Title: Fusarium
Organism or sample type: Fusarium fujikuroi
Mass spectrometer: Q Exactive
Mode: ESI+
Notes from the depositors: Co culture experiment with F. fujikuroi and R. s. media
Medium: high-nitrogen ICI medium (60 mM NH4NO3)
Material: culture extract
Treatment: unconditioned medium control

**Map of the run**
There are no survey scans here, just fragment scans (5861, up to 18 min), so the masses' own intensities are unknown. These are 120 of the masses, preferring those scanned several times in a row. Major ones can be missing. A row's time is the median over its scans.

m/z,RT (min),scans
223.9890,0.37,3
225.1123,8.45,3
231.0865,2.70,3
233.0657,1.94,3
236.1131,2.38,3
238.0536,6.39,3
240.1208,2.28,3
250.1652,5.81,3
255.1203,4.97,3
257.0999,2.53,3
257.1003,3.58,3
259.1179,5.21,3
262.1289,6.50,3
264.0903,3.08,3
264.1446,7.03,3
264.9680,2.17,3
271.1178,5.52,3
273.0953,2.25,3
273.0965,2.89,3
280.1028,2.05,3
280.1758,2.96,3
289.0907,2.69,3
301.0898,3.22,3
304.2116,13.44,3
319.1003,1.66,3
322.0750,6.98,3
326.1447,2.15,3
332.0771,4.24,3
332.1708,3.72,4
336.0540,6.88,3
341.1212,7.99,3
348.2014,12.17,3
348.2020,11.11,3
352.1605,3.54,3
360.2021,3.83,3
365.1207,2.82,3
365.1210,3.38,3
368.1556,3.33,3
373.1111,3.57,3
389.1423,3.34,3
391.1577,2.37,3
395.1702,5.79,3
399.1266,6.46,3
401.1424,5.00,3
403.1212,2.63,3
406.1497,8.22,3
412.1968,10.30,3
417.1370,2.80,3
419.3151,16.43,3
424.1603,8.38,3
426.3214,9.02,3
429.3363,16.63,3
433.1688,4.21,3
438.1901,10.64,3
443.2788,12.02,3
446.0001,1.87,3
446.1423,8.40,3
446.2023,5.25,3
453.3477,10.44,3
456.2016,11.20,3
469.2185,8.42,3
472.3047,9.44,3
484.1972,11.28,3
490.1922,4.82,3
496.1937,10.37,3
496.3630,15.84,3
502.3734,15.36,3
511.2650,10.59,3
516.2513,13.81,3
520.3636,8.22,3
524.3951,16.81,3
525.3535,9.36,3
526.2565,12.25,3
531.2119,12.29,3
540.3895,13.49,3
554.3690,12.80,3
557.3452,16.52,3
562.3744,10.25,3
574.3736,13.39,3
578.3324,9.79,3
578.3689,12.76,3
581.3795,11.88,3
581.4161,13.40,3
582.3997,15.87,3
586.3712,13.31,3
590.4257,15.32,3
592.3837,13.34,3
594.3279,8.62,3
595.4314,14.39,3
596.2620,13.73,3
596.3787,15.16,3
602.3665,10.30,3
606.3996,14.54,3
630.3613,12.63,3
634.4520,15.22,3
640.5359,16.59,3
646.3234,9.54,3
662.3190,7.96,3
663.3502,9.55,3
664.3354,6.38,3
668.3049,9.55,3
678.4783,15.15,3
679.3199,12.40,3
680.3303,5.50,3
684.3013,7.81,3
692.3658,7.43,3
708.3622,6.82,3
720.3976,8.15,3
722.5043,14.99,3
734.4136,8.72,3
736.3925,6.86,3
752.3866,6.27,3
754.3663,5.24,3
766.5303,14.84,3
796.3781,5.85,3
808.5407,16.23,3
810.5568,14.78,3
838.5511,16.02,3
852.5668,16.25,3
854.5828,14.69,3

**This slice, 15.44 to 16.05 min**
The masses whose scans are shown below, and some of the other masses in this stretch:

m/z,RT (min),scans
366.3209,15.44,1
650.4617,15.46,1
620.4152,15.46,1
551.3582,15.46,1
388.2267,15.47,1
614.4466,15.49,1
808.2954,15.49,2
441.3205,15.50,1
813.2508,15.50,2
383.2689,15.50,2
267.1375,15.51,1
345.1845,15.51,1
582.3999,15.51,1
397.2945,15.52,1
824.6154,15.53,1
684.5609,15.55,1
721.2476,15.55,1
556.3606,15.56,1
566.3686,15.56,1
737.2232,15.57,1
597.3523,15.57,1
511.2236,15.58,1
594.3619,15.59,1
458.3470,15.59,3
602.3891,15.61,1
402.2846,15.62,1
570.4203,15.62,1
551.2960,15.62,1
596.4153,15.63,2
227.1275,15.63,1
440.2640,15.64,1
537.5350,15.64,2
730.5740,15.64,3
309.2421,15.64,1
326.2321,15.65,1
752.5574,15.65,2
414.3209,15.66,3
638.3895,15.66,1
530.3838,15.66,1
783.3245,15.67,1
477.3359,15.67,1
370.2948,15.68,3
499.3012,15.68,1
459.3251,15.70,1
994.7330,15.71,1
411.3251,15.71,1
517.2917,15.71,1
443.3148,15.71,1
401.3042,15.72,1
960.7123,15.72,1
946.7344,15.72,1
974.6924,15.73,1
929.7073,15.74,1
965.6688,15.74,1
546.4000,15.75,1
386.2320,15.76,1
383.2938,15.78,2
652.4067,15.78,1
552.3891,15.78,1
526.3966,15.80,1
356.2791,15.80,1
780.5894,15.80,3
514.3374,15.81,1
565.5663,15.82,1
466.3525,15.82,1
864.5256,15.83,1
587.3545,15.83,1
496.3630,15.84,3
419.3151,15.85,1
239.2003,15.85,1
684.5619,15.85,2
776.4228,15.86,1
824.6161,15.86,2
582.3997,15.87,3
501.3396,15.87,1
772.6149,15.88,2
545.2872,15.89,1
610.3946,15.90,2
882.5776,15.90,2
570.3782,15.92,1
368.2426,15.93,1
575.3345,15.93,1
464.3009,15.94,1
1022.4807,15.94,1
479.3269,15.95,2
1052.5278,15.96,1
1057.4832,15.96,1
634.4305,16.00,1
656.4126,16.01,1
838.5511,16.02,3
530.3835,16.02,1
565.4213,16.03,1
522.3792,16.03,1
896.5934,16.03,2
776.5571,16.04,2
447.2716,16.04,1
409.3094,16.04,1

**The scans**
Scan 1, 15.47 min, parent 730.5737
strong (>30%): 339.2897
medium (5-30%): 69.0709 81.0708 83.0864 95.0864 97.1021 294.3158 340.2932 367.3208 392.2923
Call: Assigned product ions: 367.3208 C23H43O3+, 339.2897 C21H39O3+. Composition C41H81NO7P+; not identified further. Likely class: Glycerophospholipids.

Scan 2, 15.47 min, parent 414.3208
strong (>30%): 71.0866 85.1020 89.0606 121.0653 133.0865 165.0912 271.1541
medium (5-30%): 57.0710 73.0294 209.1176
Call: Tentatively nonoxynol 4, CCCCCCCCCc1ccc(OCCOCCOCCOCCO)cc1 or a related isomer (C23H40O5, [M+NH4]+).

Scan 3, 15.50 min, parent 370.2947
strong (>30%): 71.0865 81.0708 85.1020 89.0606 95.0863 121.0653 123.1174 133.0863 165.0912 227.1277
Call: C21H40NO4+; most likely C21H36O4 as [M+NH4]+. No structure assigned. A better scan would help confirm this.

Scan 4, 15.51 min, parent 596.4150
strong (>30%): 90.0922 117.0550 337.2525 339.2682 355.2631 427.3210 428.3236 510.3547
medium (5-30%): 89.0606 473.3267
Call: Best ion formula, uncertain: C33H58NO8+.

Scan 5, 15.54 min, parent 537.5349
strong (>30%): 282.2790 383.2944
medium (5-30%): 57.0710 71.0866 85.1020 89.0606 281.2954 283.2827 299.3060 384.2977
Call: C34H69N2O2+; most likely C34H68N2O2 as [M+H]+. No structure assigned.
Possible structures for C34H68N2O2 [M+H]+ (probability):
  N-[2-(hexadecanoylamino)ethyl]hexadecanamide, CCCCCCCCCCCCCCCC(=O)NCCNC(=O)CCCCCCCCCCCCCCC 0.29
  2-hexyl-N-[2-(2-hexyldecanoylamino)ethyl]decanamide, CCCCCCCCC(CCCCCC)C(=O)NCCNC(=O)C(CCCCCC)CCCCCCCC 0.09
  2-[2-(hexadecanoylamino)ethyl]hexadecanamide, CCCCCCCCCCCCCCCC(=O)NCCC(CCCCCCCCCCCCCC)C(N)=O 0.03
  not listed 0.59

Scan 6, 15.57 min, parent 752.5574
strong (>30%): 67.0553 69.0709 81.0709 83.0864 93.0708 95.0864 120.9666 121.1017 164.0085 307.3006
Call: Likely the lipid PE O-36:2 (C41H80NO7P, [M+Na]+). This ion alone may not settle the call.

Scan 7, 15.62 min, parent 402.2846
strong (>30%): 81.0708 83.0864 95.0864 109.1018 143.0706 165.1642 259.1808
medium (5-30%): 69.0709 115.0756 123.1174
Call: C21H40NO6+; most likely C21H36O6 as [M+NH4]+. No structure assigned.

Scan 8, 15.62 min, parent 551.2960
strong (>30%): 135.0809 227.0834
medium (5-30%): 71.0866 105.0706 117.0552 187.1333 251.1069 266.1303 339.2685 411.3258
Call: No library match. Formula: undetermined. By mass alone: 135.0809 C9H11O+, 117.0552 C5H9O3+, 105.0706 C8H9+.

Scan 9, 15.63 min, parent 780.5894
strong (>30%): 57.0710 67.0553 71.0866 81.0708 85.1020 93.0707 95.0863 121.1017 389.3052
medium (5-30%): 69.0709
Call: Composition C45H83NO7P+; not identified further.

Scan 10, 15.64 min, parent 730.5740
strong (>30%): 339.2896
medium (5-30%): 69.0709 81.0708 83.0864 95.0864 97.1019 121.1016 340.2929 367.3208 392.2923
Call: Composition C41H81NO7P+; not identified further.

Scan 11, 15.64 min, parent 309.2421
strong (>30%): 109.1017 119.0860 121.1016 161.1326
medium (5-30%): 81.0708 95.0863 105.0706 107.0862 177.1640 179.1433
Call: Composition C19H33O3+; not identified further.

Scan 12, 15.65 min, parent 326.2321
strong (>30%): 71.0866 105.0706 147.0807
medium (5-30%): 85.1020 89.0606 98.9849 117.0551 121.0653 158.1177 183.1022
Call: Assigned product ions: 147.0807 C10H11O+, 105.0706 C8H9+, 71.0866 C5H11+. C18H32NO4+; most likely C18H28O4 as [M+NH4]+. No structure assigned.

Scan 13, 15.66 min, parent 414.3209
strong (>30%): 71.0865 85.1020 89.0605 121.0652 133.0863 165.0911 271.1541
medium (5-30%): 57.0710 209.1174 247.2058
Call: Assigned ions: 165.0911 C10H13O2+, 121.0652 C8H9O+, 71.0865 C5H11+. Tentatively nonoxynol 4, CCCCCCCCCc1ccc(OCCOCCOCCOCCO)cc1 or a related isomer (C23H40O5, [M+NH4]+).

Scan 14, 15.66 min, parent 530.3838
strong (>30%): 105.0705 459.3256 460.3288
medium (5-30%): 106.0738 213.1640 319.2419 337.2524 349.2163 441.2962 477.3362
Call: C32H52NO5+; most likely C32H48O5 as [M+NH4]+. No structure assigned. Likely class: Steroids and steroid derivatives.
Possible structures for C32H48O5 [M+NH4]+ (probability):
  Cc1ccc(COC(=O)CCC(C)C2CCC3C4C(O)CC5CC(O)CCC5(C)C4CC(O)C23C)cc1 0.17
  CC(CCC(=O)OCCc1ccccc1)C1CCC2C3C(O)CC4CC(O)CCC4(C)C3CC(O)C12C (in silico) 0.09
  not listed 0.74

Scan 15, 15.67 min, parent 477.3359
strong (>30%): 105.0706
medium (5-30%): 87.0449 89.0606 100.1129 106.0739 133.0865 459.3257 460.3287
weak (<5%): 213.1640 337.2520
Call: Elutes with scan 14, and the two masses fit one molecule, C32H48O5, as [M+NH4]+ there and [M+H-2H2O]+ here. That would make the ion C32H45O3+.

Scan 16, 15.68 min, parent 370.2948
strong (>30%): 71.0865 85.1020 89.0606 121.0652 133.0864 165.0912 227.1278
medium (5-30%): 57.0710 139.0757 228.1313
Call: C21H40NO4+; most likely C21H36O4 as [M+NH4]+. No structure assigned.

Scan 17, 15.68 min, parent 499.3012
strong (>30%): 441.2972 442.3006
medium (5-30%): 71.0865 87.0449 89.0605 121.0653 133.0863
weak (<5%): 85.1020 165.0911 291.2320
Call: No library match. Formula: undetermined. By mass alone: 133.0863 C6H13O3+, 121.0653 C8H9O+, 89.0605 C4H9O2+, 87.0449 C4H7O2+. Possible markers: 89.0605 (polyethylene glycol unit).

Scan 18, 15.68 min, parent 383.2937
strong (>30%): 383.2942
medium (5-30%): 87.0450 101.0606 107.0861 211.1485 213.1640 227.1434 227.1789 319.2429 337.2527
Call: C26H39O2+; most likely C26H42O4 as [M+H-2H2O]+. No structure assigned. Likely class: Steroids and steroid derivatives.
Possible structures for C26H42O4 [M+H-2H2O]+ (probability):
  CCOC(=O)CCC(C)C1CCC2C3C(O)CC4=CC(O)CCC4(C)C3CCC12C (in silico) 0.15
  not listed 0.85

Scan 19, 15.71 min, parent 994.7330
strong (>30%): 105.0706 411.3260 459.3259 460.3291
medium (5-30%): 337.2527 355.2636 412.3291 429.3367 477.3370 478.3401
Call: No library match. Formula: undetermined. By mass alone: 105.0706 C8H9+.

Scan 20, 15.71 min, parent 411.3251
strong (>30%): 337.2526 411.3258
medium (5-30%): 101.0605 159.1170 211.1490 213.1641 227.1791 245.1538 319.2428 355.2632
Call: Composition C28H43O2+; not identified further. This ion alone may not settle the call.

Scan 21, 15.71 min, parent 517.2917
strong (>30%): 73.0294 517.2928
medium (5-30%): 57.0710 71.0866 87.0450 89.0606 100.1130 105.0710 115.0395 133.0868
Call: Best ion formula, uncertain: C28H46KO6+. This ion alone may not settle the call.

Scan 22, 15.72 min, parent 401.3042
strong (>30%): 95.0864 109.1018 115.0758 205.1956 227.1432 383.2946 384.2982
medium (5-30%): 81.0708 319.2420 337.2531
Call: Appears at about the same time as scan 18, and together they fit one molecule, C26H42O4, as [M+H-2H2O]+ there and [M+H-H2O]+ here. The ion is then C26H41O3+.

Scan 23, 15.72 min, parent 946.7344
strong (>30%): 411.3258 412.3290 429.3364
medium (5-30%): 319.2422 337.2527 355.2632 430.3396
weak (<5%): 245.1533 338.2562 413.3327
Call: Tentatively CC(CCC(=O)OC(C)(C)C)C1CCC2C3C(O)CC4CC(O)CCC4(C)C3CC(O)C12C or a related isomer (C28H48O5, [2M+NH4]+). Likely class: Steroids and steroid derivatives. This ion alone may not settle the call.

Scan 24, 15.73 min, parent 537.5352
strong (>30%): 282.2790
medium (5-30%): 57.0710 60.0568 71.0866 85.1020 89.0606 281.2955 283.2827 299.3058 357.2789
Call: Tentatively N-[2-(hexadecanoylamino)ethyl]hexadecanamide, CCCCCCCCCCCCCCCC(=O)NCCNC(=O)CCCCCCCCCCCCCCC or a related isomer (C34H68N2O2, [M+H]+). Likely class: Fatty Acyls.

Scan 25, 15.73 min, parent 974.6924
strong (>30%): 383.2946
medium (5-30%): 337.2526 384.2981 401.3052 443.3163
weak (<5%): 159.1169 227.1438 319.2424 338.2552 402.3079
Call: C56H96NO12+; most likely C28H46O6 as [2M+NH4]+. No structure assigned. This ion alone may not settle the call.

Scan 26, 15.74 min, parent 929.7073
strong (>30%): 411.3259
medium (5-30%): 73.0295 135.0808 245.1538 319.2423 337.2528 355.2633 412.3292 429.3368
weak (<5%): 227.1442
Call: Appears at about the same time as scan 23, and together they fit one molecule, C28H48O5, as [2M+NH4]+ there and [2M+H]+ here. That would make the ion C56H97O10+.
Possible structures for C28H48O5 [2M+H]+ (probability):
  CC(C)COC(=O)CCC(C)C1CCC2C3C(O)CC4CC(O)CCC4(C)C3CC(O)C12C 0.10
  CC(CCC(=O)OC(C)(C)C)C1CCC2C3C(O)CC4CC(O)CCC4(C)C3CC(O)C12C 0.04
  CCC(C)OC(=O)CCC(C)C1CCC2C3C(O)CC4CC(O)CCC4(C)C3CC(O)C12C 0.04
  not listed 0.82

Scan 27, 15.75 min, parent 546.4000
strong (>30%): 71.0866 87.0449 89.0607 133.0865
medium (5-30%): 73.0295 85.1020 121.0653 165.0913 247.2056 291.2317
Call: Tentatively CCCCCCCCCc1ccc(OCCOCCOCCOCCOCCOCCOCCO)cc1 or a related isomer (C29H52O8, [M+NH4]+).
Possible structures for C29H52O8 [M+NH4]+ (probability):
  CCCCCCCCCc1ccc(OCCOCCOCCOCCOCCOCCOCCO)cc1 0.21
  CCCCCCC(C)(C)c1ccc(OCCOCCOCCOCCOCCOCCOCCO)cc1 0.18
  not listed 0.61

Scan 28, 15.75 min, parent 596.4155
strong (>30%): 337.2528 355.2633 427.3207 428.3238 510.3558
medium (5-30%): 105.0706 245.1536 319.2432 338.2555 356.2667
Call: Assigned ions: 319.2432 C24H31+, 245.1536 C16H21O2+, 105.0706 C8H9+. C33H58NO8+; most likely C33H54O8 as [M+NH4]+. No structure assigned.

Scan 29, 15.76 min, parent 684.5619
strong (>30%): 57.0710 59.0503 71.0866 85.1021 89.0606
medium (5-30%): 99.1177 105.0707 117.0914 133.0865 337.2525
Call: C36H78NO10+; most likely C36H74O10 as [M+NH4]+. No structure assigned. Likely class: Organooxygen compounds.
Possible structures for C36H74O10 [M+NH4]+ (probability):
  CCCCCCCCCCCCOCC(C)OCC(C)OCC(C)OCC(C)OCC(C)OCC(C)OCCOCCOCCO 0.23
  CCCCCCCCCCCCCCCCCCOCCOCCOCCOCCOCCOCCOCCOCCOCCO 0.06
  CCCCCCCCCCCCCCOCC(C)OCC(C)OCC(C)OCC(C)OCCOCCOCCOCCOCCO 0.04
  not listed 0.67

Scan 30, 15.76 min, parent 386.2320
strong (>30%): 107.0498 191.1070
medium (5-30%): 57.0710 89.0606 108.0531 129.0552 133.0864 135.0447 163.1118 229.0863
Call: C23H32NO4+; most likely C23H28O4 as [M+NH4]+. No structure assigned. Likely class: Benzene and substituted derivatives.
Possible structures for C23H28O4 [M+NH4]+ (probability):
  CC(C)(C)c1cc(C=O)cc(Cc2cc(C=O)cc(C(C)(C)C)c2O)c1O 0.10
  CC(C)(C)c1cc(Cc2cc(C=O)c(O)c(C(C)(C)C)c2)cc(C=O)c1O 0.05
  not listed 0.85

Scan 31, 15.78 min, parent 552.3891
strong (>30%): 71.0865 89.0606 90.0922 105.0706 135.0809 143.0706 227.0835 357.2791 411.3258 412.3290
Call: Fragments: 411.3258 C28H43O2+, 357.2791 C24H37O2+, 135.0809 C9H11O+, 105.0706 C8H9+, 71.0865 C5H11+. Best ion formula, uncertain: C31H54NO7+.

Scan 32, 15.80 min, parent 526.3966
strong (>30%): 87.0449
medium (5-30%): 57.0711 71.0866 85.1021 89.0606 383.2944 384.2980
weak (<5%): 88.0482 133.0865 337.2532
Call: Assigned product ions: 89.0606 C4H9O2+, 87.0449 C4H7O2+. C26H56NO9+; most likely C26H52O9 as [M+NH4]+. No structure assigned.
Possible structures for C26H52O9 [M+NH4]+ (probability):
  CCCCCCCCCCOCCOCCOCCOCCOCCOCCOCCOC(C)=O 0.50
  not listed 0.50

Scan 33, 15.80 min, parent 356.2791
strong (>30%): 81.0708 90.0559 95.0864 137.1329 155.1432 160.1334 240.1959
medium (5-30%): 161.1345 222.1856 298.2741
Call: Assigned product ions: 240.1959 C14H26NO2+, 160.1334 C8H18NO2+, 137.1329 C10H17+, 95.0864 C7H11+. C20H38NO4+; most likely C20H37NO4 as [M+H]+. No structure assigned.

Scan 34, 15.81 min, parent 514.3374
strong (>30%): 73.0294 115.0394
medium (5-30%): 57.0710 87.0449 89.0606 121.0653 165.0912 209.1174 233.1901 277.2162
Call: C27H48NO8+; most likely C27H44O8 as [M+NH4]+. No structure assigned.

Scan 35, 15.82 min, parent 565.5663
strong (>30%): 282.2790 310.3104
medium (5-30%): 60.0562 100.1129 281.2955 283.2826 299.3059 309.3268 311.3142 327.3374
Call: Likely N-[2-(hexadecanoylamino)ethyl]octadecanamide, CCCCCCCCCCCCCCCCCC(=O)NCCNC(=O)CCCCCCCCCCCCCCC or a close isomer (C36H72N2O2, [M+H]+).

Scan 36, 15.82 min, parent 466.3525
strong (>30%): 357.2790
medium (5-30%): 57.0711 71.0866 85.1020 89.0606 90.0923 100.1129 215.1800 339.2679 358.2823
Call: C27H48NO5+; most likely C27H44O5 as [M+NH4]+. No structure assigned. Likely class: Steroids and steroid derivatives.

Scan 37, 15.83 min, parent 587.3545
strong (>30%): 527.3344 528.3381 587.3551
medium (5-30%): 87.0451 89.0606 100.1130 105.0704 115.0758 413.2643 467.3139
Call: Assigned product ions: 527.3344 C30H48NaO6+, 467.3139 C28H44NaO4+, 115.0758 C6H11O2+, 105.0704 C8H9+. C32H52NaO8+; most likely C32H52O8 as [M+Na]+. No structure assigned. Likely class: Steroids and steroid derivatives.

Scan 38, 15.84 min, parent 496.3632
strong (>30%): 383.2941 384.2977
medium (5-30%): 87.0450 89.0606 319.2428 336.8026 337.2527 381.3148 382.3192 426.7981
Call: Assigned ions: 383.2941 C26H39O2+, 381.3148 C27H41O+, 87.0450 C4H7O2+. Tentatively CCOC(=O)CCC(C)C1CCC2C3C(O)CC4CC(OC(C)=O)CCC4(C)C3CC(O)C12C or a related isomer (C28H46O6, [M+NH4]+).
Possible structures for C28H46O6 [M+NH4]+ (probability):
  CCOC(=O)CCC(C)C1CCC2C3C(O)CC4CC(OC(C)=O)CCC4(C)C3CC(O)C12C 0.10
  CC(CCC(=O)OCC=CCO)C1CCC2C3C(O)CC4CC(O)CCC4(C)C3CC(O)C12C 0.07
  not listed 0.83

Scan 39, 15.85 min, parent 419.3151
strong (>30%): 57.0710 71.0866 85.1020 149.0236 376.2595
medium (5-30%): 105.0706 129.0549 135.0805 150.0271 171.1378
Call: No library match. Formula: undetermined. By mass alone: 129.0549 C6H9O3+, 105.0706 C8H9+, 85.1020 C6H13+.

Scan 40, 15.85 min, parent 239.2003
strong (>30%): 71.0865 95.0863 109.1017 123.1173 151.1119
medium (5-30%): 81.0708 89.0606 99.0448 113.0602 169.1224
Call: Peaks explained: 169.1224 C10H17O2+, 151.1119 C10H15O+, 123.1173 C9H15+, 109.1017 C8H13+, 95.0863 C7H11+, 71.0865 C5H11+. C15H27O2+; most likely C15H26O2 as [M+H]+. No structure assigned.
Possible structures for C15H26O2 [M+H]+ (probability):
  3-methylbutyl (2E)-3,7-dimethylocta-2,6-dienoate, CC(C)=CCCC(C)=CC(=O)OCCC(C)C 0.26
  2-methylbutyl (2E)-3,7-dimethylocta-2,6-dienoate, CCC(C)COC(=O)C=C(C)CCC=C(C)C 0.04
  not listed 0.70

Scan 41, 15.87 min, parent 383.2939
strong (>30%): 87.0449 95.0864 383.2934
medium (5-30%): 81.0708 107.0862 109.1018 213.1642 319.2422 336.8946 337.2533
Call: Fragment formulas: 109.1018 C8H13+, 95.0864 C7H11+, 87.0449 C4H7O2+, 81.0708 C6H9+. Best ion formula, uncertain: C26H39O2+.

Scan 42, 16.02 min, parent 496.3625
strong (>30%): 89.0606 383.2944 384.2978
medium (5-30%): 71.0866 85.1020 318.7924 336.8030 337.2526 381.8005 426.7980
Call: Peaks explained: 383.2944 C26H39O2+, 85.1020 C6H13+, 71.0866 C5H11+. Tentatively CCOC(=O)CCC(C)C1CCC2C3C(O)CC4CC(OC(C)=O)CCC4(C)C3CC(O)C12C or a related isomer (C28H46O6, [M+NH4]+).
Possible structures for C28H46O6 [M+NH4]+ (probability):
  CCOC(=O)CCC(C)C1CCC2C3C(O)CC4CC(OC(C)=O)CCC4(C)C3CC(O)C12C 0.10
  CC(CCC(=O)OCC=CCO)C1CCC2C3C(O)CC4CC(O)CCC4(C)C3CC(O)C12C 0.07
  not listed 0.83

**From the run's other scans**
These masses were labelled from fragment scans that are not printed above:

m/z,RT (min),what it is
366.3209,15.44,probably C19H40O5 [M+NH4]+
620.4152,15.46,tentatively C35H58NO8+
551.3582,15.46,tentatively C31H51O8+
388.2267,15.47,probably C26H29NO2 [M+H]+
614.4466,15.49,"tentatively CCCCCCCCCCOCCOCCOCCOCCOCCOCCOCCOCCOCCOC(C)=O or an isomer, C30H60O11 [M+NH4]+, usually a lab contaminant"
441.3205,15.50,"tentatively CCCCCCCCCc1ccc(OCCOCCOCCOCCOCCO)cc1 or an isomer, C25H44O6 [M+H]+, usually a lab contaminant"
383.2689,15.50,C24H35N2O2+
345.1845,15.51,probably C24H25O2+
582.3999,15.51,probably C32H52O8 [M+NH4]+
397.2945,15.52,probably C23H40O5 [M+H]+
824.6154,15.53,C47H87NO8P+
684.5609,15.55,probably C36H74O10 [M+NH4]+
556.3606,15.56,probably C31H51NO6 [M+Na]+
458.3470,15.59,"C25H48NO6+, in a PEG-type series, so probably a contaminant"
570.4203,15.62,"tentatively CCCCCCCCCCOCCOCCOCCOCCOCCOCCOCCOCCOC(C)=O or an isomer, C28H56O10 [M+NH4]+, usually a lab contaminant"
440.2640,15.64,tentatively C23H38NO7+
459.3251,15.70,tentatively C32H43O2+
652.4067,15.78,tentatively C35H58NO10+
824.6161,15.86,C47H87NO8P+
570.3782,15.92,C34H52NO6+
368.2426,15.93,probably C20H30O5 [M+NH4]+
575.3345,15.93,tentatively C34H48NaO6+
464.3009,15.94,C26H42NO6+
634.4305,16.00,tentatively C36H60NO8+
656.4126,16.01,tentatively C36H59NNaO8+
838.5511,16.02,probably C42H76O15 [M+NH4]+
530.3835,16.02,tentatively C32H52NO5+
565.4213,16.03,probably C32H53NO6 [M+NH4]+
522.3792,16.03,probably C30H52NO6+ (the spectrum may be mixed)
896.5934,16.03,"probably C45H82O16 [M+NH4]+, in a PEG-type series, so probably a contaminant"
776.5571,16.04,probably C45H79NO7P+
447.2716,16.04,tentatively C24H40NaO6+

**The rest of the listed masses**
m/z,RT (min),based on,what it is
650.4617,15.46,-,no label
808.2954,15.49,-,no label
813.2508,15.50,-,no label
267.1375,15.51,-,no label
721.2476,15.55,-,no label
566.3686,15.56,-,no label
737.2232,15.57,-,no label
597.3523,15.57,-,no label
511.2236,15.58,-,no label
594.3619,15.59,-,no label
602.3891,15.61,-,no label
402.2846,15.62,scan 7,probably C21H36O6 [M+NH4]+
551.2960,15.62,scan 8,no label
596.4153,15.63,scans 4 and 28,probably C33H54O8 [M+NH4]+
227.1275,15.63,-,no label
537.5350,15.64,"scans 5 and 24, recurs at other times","tentatively N-[2-(hexadecanoylamino)ethyl]hexadecanamide or an isomer, C34H68N2O2 [M+H]+, usually a lab contaminant (perhaps background, or a peak's tail)"
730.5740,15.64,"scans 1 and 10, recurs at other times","C41H81NO7P+ (perhaps background, or a peak's tail)"
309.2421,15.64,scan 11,C19H33O3+
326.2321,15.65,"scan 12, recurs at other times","probably C18H28O4 [M+NH4]+ (perhaps background, or a peak's tail)"
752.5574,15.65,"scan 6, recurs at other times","likely PE O-36:2, C41H80NO7P [M+Na]+ (perhaps background, or a peak's tail)"
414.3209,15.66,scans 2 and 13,"tentatively nonoxynol 4 or an isomer, C23H40O5 [M+NH4]+, usually a lab contaminant"
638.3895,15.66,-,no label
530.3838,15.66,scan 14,probably C32H48O5 [M+NH4]+
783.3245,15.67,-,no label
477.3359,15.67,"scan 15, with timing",probably [M+H-2H2O]+ of the molecule that gives 530.3838 (C32H48O5)
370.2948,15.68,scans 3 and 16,"probably C21H36O4 [M+NH4]+, in a PEG-type series, so probably a contaminant"
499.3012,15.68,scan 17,no label
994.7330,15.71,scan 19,no label
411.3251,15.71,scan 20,probably C28H43O2+
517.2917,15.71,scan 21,tentatively C28H46KO6+
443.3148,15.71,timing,probably [M+H-2H2O]+ of the molecule that gives 974.6924 (C28H46O6)
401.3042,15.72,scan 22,C26H41O3+
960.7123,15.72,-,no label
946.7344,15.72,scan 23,"tentatively CC(CCC(=O)OC(C)(C)C)C1CCC2C3C(O)CC4CC(O)CCC4(C)C3CC(O)C12C or an isomer, C28H48O5 [2M+NH4]+"
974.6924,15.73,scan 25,probably C28H46O6 [2M+NH4]+
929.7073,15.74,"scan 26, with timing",probably [2M+H]+ of the molecule that gives 946.7344 (C28H48O5)
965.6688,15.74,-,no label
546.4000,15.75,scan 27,"tentatively CCCCCCCCCc1ccc(OCCOCCOCCOCCOCCOCCOCCO)cc1 or an isomer, C29H52O8 [M+NH4]+, usually a lab contaminant"
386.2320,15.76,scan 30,probably C23H28O4 [M+NH4]+
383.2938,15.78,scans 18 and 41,probably C26H42O4 [M+H-2H2O]+
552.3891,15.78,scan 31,tentatively C31H54NO7+
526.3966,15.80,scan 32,probably C26H52O9 [M+NH4]+
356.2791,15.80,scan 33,probably C20H37NO4 [M+H]+
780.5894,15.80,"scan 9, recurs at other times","C45H83NO7P+ (perhaps background, or a peak's tail)"
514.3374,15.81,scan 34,probably C27H44O8 [M+NH4]+
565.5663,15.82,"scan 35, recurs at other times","likely N-[2-(hexadecanoylamino)ethyl]octadecanamide or an isomer, C36H72N2O2 [M+H]+, usually a lab contaminant (perhaps background, or a peak's tail)"
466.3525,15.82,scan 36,probably C27H44O5 [M+NH4]+
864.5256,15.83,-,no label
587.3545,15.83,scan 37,probably C32H52O8 [M+Na]+
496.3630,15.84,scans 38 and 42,"tentatively CCOC(=O)CCC(C)C1CCC2C3C(O)CC4CC(OC(C)=O)CCC4(C)C3CC(O)C12C or an isomer, C28H46O6 [M+NH4]+"
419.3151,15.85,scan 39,no label
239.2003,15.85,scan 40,probably C15H26O2 [M+H]+
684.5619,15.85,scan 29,probably C36H74O10 [M+NH4]+
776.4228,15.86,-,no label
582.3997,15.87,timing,probably [M+NH4]+ of the molecule that gives 587.3545 (C32H52O8)
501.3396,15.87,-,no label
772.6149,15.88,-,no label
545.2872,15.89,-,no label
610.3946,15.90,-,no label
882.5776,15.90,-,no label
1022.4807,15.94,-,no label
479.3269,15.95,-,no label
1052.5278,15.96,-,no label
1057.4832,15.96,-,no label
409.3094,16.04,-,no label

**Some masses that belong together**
- At 15.66 min, 2 masses probably come from one molecule, C32H48O5: 530.3838 [M+NH4]+ and 477.3359 [M+H-2H2O]+.
- At 15.72 min, 2 masses probably come from one molecule, tentatively CC(CCC(=O)OC(C)(C)C)C1CCC2C3C(O)CC4CC(O)CCC4(C)C3CC(O)C12C or an isomer (C28H48O5): 946.7344 [2M+NH4]+ and 929.7073 [2M+H]+.
- At 15.73 min, 2 masses probably come from one molecule, C28H46O6: 974.6924 [2M+NH4]+ and 443.3148 [M+H-2H2O]+.
- At 15.83 min, 2 masses probably come from one molecule, C32H52O8: 587.3545 [M+Na]+ and 582.3997 [M+NH4]+.